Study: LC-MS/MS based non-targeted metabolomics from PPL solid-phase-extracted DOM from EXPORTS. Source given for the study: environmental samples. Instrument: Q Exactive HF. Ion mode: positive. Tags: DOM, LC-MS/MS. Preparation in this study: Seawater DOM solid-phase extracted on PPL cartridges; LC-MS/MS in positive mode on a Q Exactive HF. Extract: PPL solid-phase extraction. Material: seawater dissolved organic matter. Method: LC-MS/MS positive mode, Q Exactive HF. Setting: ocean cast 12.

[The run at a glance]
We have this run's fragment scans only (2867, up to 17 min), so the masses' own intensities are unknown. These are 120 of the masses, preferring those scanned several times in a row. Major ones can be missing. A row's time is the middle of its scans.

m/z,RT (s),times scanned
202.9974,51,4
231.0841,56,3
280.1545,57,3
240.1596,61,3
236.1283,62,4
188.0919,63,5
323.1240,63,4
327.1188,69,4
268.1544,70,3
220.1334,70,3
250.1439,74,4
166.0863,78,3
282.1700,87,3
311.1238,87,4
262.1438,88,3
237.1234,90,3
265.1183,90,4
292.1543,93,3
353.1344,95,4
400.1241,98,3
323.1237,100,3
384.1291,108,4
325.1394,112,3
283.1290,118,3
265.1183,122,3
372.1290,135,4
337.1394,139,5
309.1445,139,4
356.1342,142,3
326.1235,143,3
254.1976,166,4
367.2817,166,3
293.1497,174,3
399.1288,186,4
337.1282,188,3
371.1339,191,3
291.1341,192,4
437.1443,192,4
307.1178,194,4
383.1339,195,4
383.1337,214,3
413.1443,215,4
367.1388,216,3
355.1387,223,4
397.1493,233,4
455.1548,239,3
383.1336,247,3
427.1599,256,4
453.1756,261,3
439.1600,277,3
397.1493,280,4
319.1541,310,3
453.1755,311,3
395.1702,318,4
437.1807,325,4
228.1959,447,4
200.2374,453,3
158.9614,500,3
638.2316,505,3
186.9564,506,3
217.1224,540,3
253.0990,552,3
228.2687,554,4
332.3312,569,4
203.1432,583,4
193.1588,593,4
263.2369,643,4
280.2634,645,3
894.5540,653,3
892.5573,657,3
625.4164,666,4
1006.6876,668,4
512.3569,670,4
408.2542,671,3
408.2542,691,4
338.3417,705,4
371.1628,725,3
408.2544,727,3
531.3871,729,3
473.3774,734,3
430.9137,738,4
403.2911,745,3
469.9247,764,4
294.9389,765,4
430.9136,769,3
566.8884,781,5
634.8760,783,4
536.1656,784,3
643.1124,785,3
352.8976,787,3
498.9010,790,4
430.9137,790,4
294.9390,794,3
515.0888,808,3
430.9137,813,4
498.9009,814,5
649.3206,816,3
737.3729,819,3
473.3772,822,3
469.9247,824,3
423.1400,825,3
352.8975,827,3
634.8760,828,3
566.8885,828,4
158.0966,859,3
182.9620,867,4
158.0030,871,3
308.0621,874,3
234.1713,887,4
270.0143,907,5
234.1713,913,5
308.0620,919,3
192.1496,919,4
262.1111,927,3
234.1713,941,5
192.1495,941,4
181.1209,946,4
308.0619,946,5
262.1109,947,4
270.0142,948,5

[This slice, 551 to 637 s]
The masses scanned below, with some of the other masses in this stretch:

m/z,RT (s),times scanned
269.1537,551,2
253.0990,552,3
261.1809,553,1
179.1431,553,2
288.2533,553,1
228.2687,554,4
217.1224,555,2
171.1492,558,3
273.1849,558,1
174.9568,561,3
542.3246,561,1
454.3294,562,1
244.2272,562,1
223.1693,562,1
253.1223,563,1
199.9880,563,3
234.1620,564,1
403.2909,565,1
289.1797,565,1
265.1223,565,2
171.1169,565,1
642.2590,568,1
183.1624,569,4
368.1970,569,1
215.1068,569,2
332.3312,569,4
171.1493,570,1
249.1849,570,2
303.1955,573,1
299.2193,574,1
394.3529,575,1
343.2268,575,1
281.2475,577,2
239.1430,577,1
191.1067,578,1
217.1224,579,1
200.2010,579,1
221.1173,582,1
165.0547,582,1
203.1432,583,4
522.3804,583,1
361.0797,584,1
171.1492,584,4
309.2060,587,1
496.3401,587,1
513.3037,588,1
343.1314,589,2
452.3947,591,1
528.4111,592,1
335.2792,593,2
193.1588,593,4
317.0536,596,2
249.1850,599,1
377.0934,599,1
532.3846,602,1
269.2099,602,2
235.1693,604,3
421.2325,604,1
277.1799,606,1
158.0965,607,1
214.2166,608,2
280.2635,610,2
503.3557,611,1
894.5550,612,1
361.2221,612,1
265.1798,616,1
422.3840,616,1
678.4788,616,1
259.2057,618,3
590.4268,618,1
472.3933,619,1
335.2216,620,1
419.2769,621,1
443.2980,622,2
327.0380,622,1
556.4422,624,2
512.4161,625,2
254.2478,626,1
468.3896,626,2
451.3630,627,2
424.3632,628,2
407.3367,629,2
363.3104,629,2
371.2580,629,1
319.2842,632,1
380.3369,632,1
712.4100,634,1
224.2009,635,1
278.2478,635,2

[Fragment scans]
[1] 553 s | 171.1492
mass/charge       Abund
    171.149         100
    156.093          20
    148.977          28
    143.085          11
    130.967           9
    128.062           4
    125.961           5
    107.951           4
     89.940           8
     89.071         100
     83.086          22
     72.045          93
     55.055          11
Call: Tentatively 3-Cyclohexyl-1,1-dimethylurea, CN(C)C(=O)NC1CCCCC1 (C9H18N2O, [M+H]+).
Chance of each structure for C9H18N2O [M+H]+: 3-Cyclohexyl-1,1-dimethylurea, CN(C)C(=O)NC1CCCCC1 55%; something else 45%
Annotated peaks: 55.055 C4H7+; 72.045 C3H6NO+; 83.086 C6H11+; 89.071 C3H9N2O+; 171.149 C9H19N2O+ precursor

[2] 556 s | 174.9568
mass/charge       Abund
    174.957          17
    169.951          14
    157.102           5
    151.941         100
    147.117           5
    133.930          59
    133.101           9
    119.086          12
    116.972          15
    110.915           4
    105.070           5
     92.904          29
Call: Likely inorganic or metal-containing ion.

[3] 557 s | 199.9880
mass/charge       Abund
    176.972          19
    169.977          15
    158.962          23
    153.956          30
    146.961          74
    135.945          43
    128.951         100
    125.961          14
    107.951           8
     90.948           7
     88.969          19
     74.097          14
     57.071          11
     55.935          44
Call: Likely inorganic or metal-containing ion.

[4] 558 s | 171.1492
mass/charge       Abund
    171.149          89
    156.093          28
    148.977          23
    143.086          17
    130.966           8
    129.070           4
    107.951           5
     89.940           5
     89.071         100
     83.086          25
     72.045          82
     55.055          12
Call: Tentatively 3-Cyclohexyl-1,1-dimethylurea, CN(C)C(=O)NC1CCCCC1 (C9H18N2O, [M+H]+).
Chance of each structure for C9H18N2O [M+H]+: 3-Cyclohexyl-1,1-dimethylurea, CN(C)C(=O)NC1CCCCC1 55%; something else 45%
Annotated peaks: 55.055 C4H7+; 72.045 C3H6NO+; 83.086 C6H11+; 89.071 C3H9N2O+; 171.149 C9H19N2O+ precursor

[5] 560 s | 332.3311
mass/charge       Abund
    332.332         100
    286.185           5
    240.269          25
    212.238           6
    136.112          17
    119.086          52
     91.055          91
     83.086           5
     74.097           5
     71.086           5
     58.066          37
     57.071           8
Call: Tentative composition C23H42N+.
Chance of each structure for C23H42N [M]+: dodecyl-[(4-ethylphenyl)methyl]-dimethylazanium, CCCCCCCCCCCC[N+](C)(C)Cc1ccc(CC)cc1 27%; Benzyl-dimethyl-tetradecylammonium, CCCCCCCCCCCCCC[N+](C)(C)Cc1ccccc1 8%; dodecyl-dimethyl-(1-phenylpropan-2-yl)azanium, CCCCCCCCCCCC[N+](C)(C)C(C)Cc1ccccc1 6%; something else 59%
Annotated peaks: 57.071 C4H9+; 58.066 C3H8N+; 71.086 C5H11+; 74.097 C4H12N+; 83.086 C6H11+; 91.055 C7H7+; 119.086 C9H11+; 136.112 C9H14N+; 212.238 C14H30N+; 240.269 C16H34N+; 332.332 C23H42N+ precursor

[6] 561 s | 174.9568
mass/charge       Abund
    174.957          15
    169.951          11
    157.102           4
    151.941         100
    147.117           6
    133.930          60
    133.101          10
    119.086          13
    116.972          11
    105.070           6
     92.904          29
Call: Likely inorganic or metal-containing ion.

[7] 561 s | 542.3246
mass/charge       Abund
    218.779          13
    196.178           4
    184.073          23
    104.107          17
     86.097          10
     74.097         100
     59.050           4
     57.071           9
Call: Ion formula C28H49NO7P+; adduct and structure open.
Annotated peaks: 57.071 C4H9+; 59.050 C3H7O+; 74.097 C4H12N+; 86.097 C5H12N+; 104.107 C5H14NO+; 184.073 C5H15NO4P+

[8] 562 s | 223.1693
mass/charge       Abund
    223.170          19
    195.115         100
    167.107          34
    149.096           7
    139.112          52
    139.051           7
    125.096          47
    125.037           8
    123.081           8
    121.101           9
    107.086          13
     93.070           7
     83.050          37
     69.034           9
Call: Likely formula C14H22O2 ([M+H]+, ion C14H23O2+).
Chance of each structure for C14H22O2 [M+H]+: 2,11-dimethyldodeca-2,10-diene-4,9-dione, CC(C)=CC(=O)CCCCC(=O)C=C(C)C 17%; CC(C)=CC(=O)CC(C)CC(=O)C=C(C)C (in silico) 9%; 3,5,5-trimethyl-4-(3-oxopentyl)cyclohex-2-en-1-one, CCC(=O)CCC1C(C)=CC(=O)CC1(C)C 3%; something else 71%
Annotated peaks: 69.034 C4H5O+; 83.050 C5H7O+; 93.070 C7H9+; 107.086 C8H11+; 121.101 C9H13+; 123.081 C8H11O+; 125.096 C8H13O+; 139.112 C9H15O+; 149.096 C10H13O+; 167.107 C10H15O2+; 223.170 C14H23O2+ precursor

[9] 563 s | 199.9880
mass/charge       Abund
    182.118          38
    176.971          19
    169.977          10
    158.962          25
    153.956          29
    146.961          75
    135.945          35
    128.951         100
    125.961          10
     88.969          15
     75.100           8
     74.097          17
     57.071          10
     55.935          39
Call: Likely inorganic or metal-containing ion.

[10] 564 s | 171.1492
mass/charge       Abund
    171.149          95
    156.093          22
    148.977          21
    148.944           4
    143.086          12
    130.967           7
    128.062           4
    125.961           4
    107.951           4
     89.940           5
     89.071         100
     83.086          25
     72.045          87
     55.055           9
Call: Tentatively 3-Cyclohexyl-1,1-dimethylurea, CN(C)C(=O)NC1CCCCC1 (C9H18N2O, [M+H]+).
Chance of each structure for C9H18N2O [M+H]+: 3-Cyclohexyl-1,1-dimethylurea, CN(C)C(=O)NC1CCCCC1 55%; something else 45%
Annotated peaks: 55.055 C4H7+; 72.045 C3H6NO+; 83.086 C6H11+; 89.071 C3H9N2O+; 171.149 C9H19N2O+ precursor

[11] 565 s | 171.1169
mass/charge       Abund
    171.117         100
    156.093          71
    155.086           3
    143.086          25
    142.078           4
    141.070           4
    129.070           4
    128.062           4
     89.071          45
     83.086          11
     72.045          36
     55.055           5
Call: Ion formula C13H15+; adduct and structure open.
Annotated peaks: 55.055 C4H7+; 83.086 C6H11+; 129.070 C10H9+; 141.070 C11H9+; 143.086 C11H11+; 155.086 C12H11+; 156.093 C12H12+•; 171.117 C13H15+ precursor

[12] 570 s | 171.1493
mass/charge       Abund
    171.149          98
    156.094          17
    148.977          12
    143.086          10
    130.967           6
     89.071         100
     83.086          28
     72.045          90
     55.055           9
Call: Tentatively 3-Cyclohexyl-1,1-dimethylurea, CN(C)C(=O)NC1CCCCC1 (C9H18N2O, [M+H]+).
Chance of each structure for C9H18N2O [M+H]+: 3-Cyclohexyl-1,1-dimethylurea, CN(C)C(=O)NC1CCCCC1 55%; something else 45%
Annotated peaks: 55.055 C4H7+; 72.045 C3H6NO+; 83.086 C6H11+; 89.071 C3H9N2O+; 171.149 C9H19N2O+ precursor

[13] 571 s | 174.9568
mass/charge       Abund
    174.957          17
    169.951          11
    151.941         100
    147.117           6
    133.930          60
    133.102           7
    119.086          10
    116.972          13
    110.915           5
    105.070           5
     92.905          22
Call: Likely inorganic or metal-containing ion.

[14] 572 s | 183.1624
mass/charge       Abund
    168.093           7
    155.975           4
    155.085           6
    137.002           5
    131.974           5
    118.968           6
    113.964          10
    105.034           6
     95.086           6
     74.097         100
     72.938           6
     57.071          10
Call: Small ions: 74.097 C4H12N+.

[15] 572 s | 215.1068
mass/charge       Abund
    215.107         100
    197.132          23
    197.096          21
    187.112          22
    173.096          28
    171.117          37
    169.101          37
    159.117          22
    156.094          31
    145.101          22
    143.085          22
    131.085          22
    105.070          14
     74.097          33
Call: Ion formula C14H15O2+; adduct and structure open.
Annotated peaks: 105.070 C8H9+; 131.085 C10H11+; 143.085 C11H11+; 145.101 C11H13+; 156.094 C12H12+•; 159.117 C12H15+; 169.101 C13H13+; 171.117 C13H15+; 173.096 C12H13O+; 187.112 C13H15O+; 197.096 C14H13O+; 215.107 C14H15O2+ precursor

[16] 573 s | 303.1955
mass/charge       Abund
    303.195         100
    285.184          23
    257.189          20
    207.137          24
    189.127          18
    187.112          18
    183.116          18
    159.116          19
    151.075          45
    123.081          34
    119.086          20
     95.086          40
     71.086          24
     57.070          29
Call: Ion formula C19H27O3+; adduct and structure open.
Annotated peaks: 57.070 C4H9+; 71.086 C5H11+; 95.086 C7H11+; 119.086 C9H11+; 123.081 C8H11O+; 151.075 C9H11O2+; 187.112 C13H15O+; 189.127 C13H17O+; 303.195 C19H27O3+ precursor

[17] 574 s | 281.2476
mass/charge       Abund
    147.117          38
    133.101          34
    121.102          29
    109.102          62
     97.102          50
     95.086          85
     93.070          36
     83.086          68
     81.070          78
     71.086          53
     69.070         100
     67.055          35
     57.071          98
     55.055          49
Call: Ion formula C18H33O2+; adduct and structure open. A better scan would help confirm this.
Annotated peaks: 55.055 C4H7+; 57.071 C4H9+; 67.055 C5H7+; 69.070 C5H9+; 71.086 C5H11+; 81.070 C6H9+; 83.086 C6H11+; 93.070 C7H9+; 95.086 C7H11+; 97.102 C7H13+; 109.102 C8H13+; 121.102 C9H13+; 133.101 C10H13+; 147.117 C11H15+

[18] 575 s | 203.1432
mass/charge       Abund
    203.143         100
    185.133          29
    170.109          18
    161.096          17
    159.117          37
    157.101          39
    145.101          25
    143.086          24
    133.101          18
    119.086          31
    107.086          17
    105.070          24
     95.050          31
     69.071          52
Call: Ion formula C14H19O+; adduct and structure open.
Annotated peaks: 69.071 C5H9+; 95.050 C6H7O+; 105.070 C8H9+; 107.086 C8H11+; 119.086 C9H11+; 133.101 C10H13+; 143.086 C11H11+; 145.101 C11H13+; 157.101 C12H13+; 159.117 C12H15+; 161.096 C11H13O+; 170.109 C13H14+•; 185.133 C14H17+; 203.143 C14H19O+ precursor

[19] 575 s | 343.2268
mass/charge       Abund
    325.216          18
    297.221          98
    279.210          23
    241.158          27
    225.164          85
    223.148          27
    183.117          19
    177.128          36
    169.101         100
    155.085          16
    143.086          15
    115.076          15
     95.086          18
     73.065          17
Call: Ion formula C22H31O3+; adduct and structure open.
Annotated peaks: 73.065 C4H9O+; 95.086 C7H11+; 115.076 C6H11O2+; 143.086 C11H11+; 155.085 C12H11+; 169.101 C13H13+; 177.128 C12H17O+; 183.117 C14H15+; 223.148 C17H19+; 225.164 C17H21+

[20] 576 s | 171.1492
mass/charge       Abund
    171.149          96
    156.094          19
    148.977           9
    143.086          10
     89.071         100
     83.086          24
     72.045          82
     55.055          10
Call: Tentatively 3-Cyclohexyl-1,1-dimethylurea, CN(C)C(=O)NC1CCCCC1 (C9H18N2O, [M+H]+).
Chance of each structure for C9H18N2O [M+H]+: 3-Cyclohexyl-1,1-dimethylurea, CN(C)C(=O)NC1CCCCC1 55%; something else 45%
Annotated peaks: 55.055 C4H7+; 72.045 C3H6NO+; 83.086 C6H11+; 89.071 C3H9N2O+; 171.149 C9H19N2O+ precursor

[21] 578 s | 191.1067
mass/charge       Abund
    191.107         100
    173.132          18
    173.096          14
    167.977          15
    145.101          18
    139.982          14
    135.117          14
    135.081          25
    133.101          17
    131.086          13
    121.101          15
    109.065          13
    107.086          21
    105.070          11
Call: Ion formula C12H15O2+; adduct and structure open.
Annotated peaks: 105.070 C8H9+; 107.086 C8H11+; 109.065 C7H9O+; 121.101 C9H13+; 131.086 C10H11+; 133.101 C10H13+; 135.081 C9H11O+; 135.117 C10H15+; 145.101 C11H13+; 173.096 C12H13O+; 191.107 C12H15O2+ precursor

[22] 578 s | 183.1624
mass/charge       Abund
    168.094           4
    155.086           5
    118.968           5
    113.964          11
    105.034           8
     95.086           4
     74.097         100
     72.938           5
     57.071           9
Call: Small ions: 74.097 C4H12N+.

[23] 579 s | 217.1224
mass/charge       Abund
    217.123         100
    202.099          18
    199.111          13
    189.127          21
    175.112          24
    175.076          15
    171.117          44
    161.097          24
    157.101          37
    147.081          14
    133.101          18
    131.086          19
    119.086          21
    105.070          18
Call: Ion formula C14H17O2+; adduct and structure open.
Annotated peaks: 105.070 C8H9+; 119.086 C9H11+; 131.086 C10H11+; 133.101 C10H13+; 147.081 C10H11O+; 157.101 C12H13+; 161.097 C11H13O+; 171.117 C13H15+; 175.076 C11H11O2+; 175.112 C12H15O+; 189.127 C13H17O+; 202.099 C13H14O2+•; 217.123 C14H17O2+ precursor

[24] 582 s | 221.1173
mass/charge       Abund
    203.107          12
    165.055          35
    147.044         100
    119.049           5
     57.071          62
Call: Likely formula C13H16O3 ([M+H]+, ion C13H17O3+).
Chance of each structure for C13H16O3 [M+H]+: 3-(3-tert-butyl-4-hydroxyphenyl)prop-2-enoic acid, CC(C)(C)c1cc(C=CC(=O)O)ccc1O 47%; 3-(4-butoxyphenyl)prop-2-enoic acid, CCCCOc1ccc(C=CC(=O)O)cc1 6%; 3-(5-tert-butyl-2-hydroxyphenyl)prop-2-enoic acid, CC(C)(C)c1ccc(O)c(C=CC(=O)O)c1 5%; 3-[4-(2-methylpropoxy)phenyl]prop-2-enoic acid, CC(C)COc1ccc(C=CC(=O)O)cc1 4%; something else 38%
Annotated peaks: 57.071 C4H9+; 119.049 C8H7O+; 147.044 C9H7O2+; 165.055 C9H9O3+; 203.107 C13H15O2+

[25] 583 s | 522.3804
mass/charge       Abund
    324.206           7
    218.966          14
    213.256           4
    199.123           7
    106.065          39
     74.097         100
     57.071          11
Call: Tentative composition C30H52NO6+. A better scan would help confirm this.
Annotated peaks: 57.071 C4H9+; 74.097 C4H12N+; 106.065 C7H8N+

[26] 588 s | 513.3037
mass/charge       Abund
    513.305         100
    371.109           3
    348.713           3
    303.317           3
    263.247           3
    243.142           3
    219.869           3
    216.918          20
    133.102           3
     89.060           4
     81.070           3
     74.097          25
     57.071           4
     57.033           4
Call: Small ions: 133.102 C10H13+, 89.060 C4H9O2+, 81.070 C6H9+, 74.097 C4H12N+.

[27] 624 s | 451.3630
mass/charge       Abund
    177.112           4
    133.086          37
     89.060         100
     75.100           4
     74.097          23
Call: Tentatively Hexaethylene glycol monododecyl ether, CCCCCCCCCCCCOCCOCCOCCOCCOCCOCCO or a related isomer (C24H50O7, [M+H]+). Likely class: Organooxygen compounds.

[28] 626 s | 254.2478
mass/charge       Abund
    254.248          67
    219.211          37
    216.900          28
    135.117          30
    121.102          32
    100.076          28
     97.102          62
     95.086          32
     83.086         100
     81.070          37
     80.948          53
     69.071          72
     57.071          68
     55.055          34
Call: Likely formula C16H31NO ([M+H]+, ion C16H32NO+). Likely class: Fatty Acyls.
Annotated peaks: 55.055 C4H7+; 57.071 C4H9+; 69.071 C5H9+; 81.070 C6H9+; 83.086 C6H11+; 95.086 C7H11+; 97.102 C7H13+; 100.076 C5H10NO+; 121.102 C9H13+; 135.117 C10H15+; 219.211 C16H27+; 254.248 C16H32NO+ precursor

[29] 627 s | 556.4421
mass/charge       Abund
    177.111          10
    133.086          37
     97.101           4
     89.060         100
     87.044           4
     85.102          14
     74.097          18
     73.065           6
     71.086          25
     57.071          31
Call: [M+NH4]+ of C28H58O9; probably Octaethylene glycol monododecyl ether, CCCCCCCCCCCCOCCOCCOCCOCCOCCOCCOCCOCCO or a near isomer. Likely class: Organooxygen compounds.
Annotated peaks: 57.071 C4H9+; 71.086 C5H11+; 73.065 C4H9O+; 85.102 C6H13+; 87.044 C4H7O2+; 89.060 C4H9O2+; 97.101 C7H13+; 133.086 C6H13O3+

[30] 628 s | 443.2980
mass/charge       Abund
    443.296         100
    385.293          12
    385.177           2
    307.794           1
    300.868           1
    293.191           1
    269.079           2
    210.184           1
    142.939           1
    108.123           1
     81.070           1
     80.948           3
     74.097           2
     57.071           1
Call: Small ions: 81.070 C6H9+, 74.097 C4H12N+.

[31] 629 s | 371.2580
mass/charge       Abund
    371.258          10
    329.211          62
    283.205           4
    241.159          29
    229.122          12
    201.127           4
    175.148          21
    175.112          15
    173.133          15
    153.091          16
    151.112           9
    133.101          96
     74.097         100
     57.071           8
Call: Ion formula C24H35O3+; adduct and structure open.
Annotated peaks: 57.071 C4H9+; 133.101 C10H13+; 151.112 C10H15O+; 153.091 C9H13O2+; 173.133 C13H17+; 175.112 C12H15O+; 175.148 C13H19+; 201.127 C14H17O+; 229.122 C15H17O2+; 241.159 C17H21O+; 371.258 C24H35O3+ precursor

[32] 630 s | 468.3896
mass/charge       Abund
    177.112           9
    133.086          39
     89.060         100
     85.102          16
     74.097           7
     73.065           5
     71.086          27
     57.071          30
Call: Comes out with scan 27, and the two masses fit one molecule, C24H50O7, as [M+H]+ there and [M+NH4]+ here. Tentatively Hexaethylene glycol monododecyl ether, CCCCCCCCCCCCOCCOCCOCCOCCOCCOCCO or a related isomer (C24H50O7, [M+NH4]+).
Annotated peaks: 57.071 C4H9+; 71.086 C5H11+; 73.065 C4H9O+; 85.102 C6H13+

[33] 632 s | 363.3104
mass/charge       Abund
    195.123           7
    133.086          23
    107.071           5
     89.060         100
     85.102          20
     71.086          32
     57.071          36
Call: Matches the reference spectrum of 3,6,9,12-Tetraoxatetracosan-1-ol. Formula C20H42O5, ion [M+H]+, structure CCCCCCCCCCCCOCCOCCOCCOCCO. Chain isomers are possible.
Annotated peaks: 57.071 C4H9+; 71.086 C5H11+; 85.102 C6H13+; 107.071 C4H11O3+; 195.123 C8H19O5+

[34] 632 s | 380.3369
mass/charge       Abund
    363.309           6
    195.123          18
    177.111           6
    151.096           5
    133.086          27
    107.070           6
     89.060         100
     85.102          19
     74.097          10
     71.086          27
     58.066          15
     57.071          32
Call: Elutes with scan 33, and together they fit one molecule, C20H42O5, as [M+H]+ there and [M+NH4]+ here. [M+NH4]+ of C20H42O5; probably 3,6,9,12-Tetraoxatetracosan-1-ol, CCCCCCCCCCCCOCCOCCOCCOCCO or a near isomer. Likely class: Organooxygen compounds.
Annotated peaks: 57.071 C4H9+; 71.086 C5H11+; 85.102 C6H13+; 107.070 C4H11O3+; 151.096 C6H15O4+; 195.123 C8H19O5+

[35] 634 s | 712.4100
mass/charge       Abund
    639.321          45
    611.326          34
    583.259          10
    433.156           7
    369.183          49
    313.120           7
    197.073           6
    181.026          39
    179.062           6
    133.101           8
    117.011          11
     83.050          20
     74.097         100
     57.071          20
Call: Small ions: 133.101 C10H13+, 83.050 C5H7O+, 74.097 C4H12N+.

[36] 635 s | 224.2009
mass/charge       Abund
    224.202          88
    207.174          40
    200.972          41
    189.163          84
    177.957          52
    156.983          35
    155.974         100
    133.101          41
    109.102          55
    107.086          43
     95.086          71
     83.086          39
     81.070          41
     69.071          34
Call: Tentative composition C14H26NO+.
Annotated peaks: 69.071 C5H9+; 81.070 C6H9+; 83.086 C6H11+; 95.086 C7H11+; 107.086 C8H11+; 109.102 C8H13+; 189.163 C14H21+; 207.174 C14H23O+; 224.202 C14H26NO+ precursor

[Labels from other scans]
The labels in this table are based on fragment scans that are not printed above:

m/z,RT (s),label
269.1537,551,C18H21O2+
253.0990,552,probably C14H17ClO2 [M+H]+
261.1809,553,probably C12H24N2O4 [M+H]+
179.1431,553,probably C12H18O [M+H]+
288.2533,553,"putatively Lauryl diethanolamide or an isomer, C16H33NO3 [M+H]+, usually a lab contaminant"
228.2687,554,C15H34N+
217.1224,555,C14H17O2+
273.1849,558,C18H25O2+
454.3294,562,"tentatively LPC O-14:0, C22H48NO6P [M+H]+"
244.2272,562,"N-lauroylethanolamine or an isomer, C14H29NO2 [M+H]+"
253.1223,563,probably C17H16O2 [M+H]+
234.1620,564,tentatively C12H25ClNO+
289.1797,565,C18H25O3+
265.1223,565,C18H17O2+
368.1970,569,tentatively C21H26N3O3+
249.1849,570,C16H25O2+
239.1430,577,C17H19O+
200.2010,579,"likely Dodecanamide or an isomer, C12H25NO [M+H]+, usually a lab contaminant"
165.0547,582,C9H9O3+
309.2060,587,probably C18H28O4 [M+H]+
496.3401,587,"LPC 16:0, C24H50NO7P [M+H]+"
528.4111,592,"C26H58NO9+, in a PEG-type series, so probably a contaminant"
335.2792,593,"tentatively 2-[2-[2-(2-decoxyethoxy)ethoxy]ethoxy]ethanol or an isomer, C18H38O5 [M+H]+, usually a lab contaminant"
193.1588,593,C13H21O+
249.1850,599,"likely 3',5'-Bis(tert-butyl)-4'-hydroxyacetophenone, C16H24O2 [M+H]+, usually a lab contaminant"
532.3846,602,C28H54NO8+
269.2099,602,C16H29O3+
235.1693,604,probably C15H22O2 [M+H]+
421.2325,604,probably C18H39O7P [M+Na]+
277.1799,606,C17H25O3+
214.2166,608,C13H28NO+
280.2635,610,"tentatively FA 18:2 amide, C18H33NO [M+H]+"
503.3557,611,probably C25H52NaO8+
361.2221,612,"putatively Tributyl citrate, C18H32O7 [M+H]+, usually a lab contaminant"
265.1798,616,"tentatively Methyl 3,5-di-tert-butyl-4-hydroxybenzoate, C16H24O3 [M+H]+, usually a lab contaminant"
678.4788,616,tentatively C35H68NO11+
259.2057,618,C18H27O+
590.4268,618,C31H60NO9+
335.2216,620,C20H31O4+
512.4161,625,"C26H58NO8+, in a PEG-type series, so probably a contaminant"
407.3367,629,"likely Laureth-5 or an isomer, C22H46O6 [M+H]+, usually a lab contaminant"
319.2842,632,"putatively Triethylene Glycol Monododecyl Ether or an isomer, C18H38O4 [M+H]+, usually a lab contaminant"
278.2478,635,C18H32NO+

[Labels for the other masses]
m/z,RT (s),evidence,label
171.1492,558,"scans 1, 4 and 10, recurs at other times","tentatively 3-Cyclohexyl-1,1-dimethylurea, C9H18N2O [M+H]+ (perhaps background, or a peak's tail)"
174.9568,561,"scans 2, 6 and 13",probably an inorganic or metal-containing ion
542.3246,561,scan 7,C28H49NO7P+
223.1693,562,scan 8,probably C14H22O2 [M+H]+
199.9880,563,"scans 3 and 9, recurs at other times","probably an inorganic or metal-containing ion (perhaps background, or a peak's tail)"
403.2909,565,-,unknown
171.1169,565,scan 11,C13H15+
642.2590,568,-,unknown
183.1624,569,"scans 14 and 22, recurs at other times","unknown (perhaps background, or a peak's tail)"
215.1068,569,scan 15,C14H15O2+
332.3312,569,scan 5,tentatively C23H42N+
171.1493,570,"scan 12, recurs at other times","tentatively 3-Cyclohexyl-1,1-dimethylurea, C9H18N2O [M+H]+ (perhaps background, or a peak's tail)"
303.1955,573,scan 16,C19H27O3+
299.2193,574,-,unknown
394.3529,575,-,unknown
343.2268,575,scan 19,C22H31O3+
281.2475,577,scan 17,probably C18H33O2+
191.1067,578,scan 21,C12H15O2+
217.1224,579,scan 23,C14H17O2+
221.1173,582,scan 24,probably C13H16O3 [M+H]+
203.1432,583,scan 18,C14H19O+
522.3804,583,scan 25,tentatively C30H52NO6+
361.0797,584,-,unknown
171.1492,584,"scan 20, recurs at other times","tentatively 3-Cyclohexyl-1,1-dimethylurea, C9H18N2O [M+H]+ (perhaps background, or a peak's tail)"
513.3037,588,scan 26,unknown
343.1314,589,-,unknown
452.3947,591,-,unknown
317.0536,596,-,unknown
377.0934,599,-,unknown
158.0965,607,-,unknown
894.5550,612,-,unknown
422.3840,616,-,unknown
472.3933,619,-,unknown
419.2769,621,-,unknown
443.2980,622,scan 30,unknown
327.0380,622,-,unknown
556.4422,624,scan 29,"likely Octaethylene glycol monododecyl ether or an isomer, C28H58O9 [M+NH4]+, usually a lab contaminant"
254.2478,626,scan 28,probably C16H31NO [M+H]+
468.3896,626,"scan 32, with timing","probably [M+NH4]+ of the molecule that gives 451.3630 (tentatively Hexaethylene glycol monododecyl ether or an isomer), usually a lab contaminant"
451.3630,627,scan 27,"tentatively Hexaethylene glycol monododecyl ether or an isomer, C24H50O7 [M+H]+, usually a lab contaminant"
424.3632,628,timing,"probably [M+NH4]+ of the molecule that gives 407.3367 (likely Laureth-5 or an isomer), usually a lab contaminant"
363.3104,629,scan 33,"putatively 3,6,9,12-Tetraoxatetracosan-1-ol or an isomer, C20H42O5 [M+H]+, usually a lab contaminant"
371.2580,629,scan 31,C24H35O3+
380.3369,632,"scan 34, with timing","probably [M+NH4]+ of the molecule that gives 363.3104 (putatively 3,6,9,12-Tetraoxatetracosan-1-ol or an isomer), usually a lab contaminant"
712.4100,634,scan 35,unknown
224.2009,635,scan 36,tentatively C14H26NO+

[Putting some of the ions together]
- At 627 s, 2 masses probably come from one molecule, tentatively Hexaethylene glycol monododecyl ether or an isomer (C24H50O7), usually a lab contaminant: 451.3630 [M+H]+ and 468.3896 [M+NH4]+.
- At 629 s, 2 masses probably come from one molecule, likely Laureth-5 or an isomer (C22H46O6), usually a lab contaminant: 407.3367 [M+H]+ and 424.3632 [M+NH4]+.
- At 629 s, 2 masses probably come from one molecule, putatively 3,6,9,12-Tetraoxatetracosan-1-ol or an isomer (C20H42O5), usually a lab contaminant: 363.3104 [M+H]+ and 380.3369 [M+NH4]+.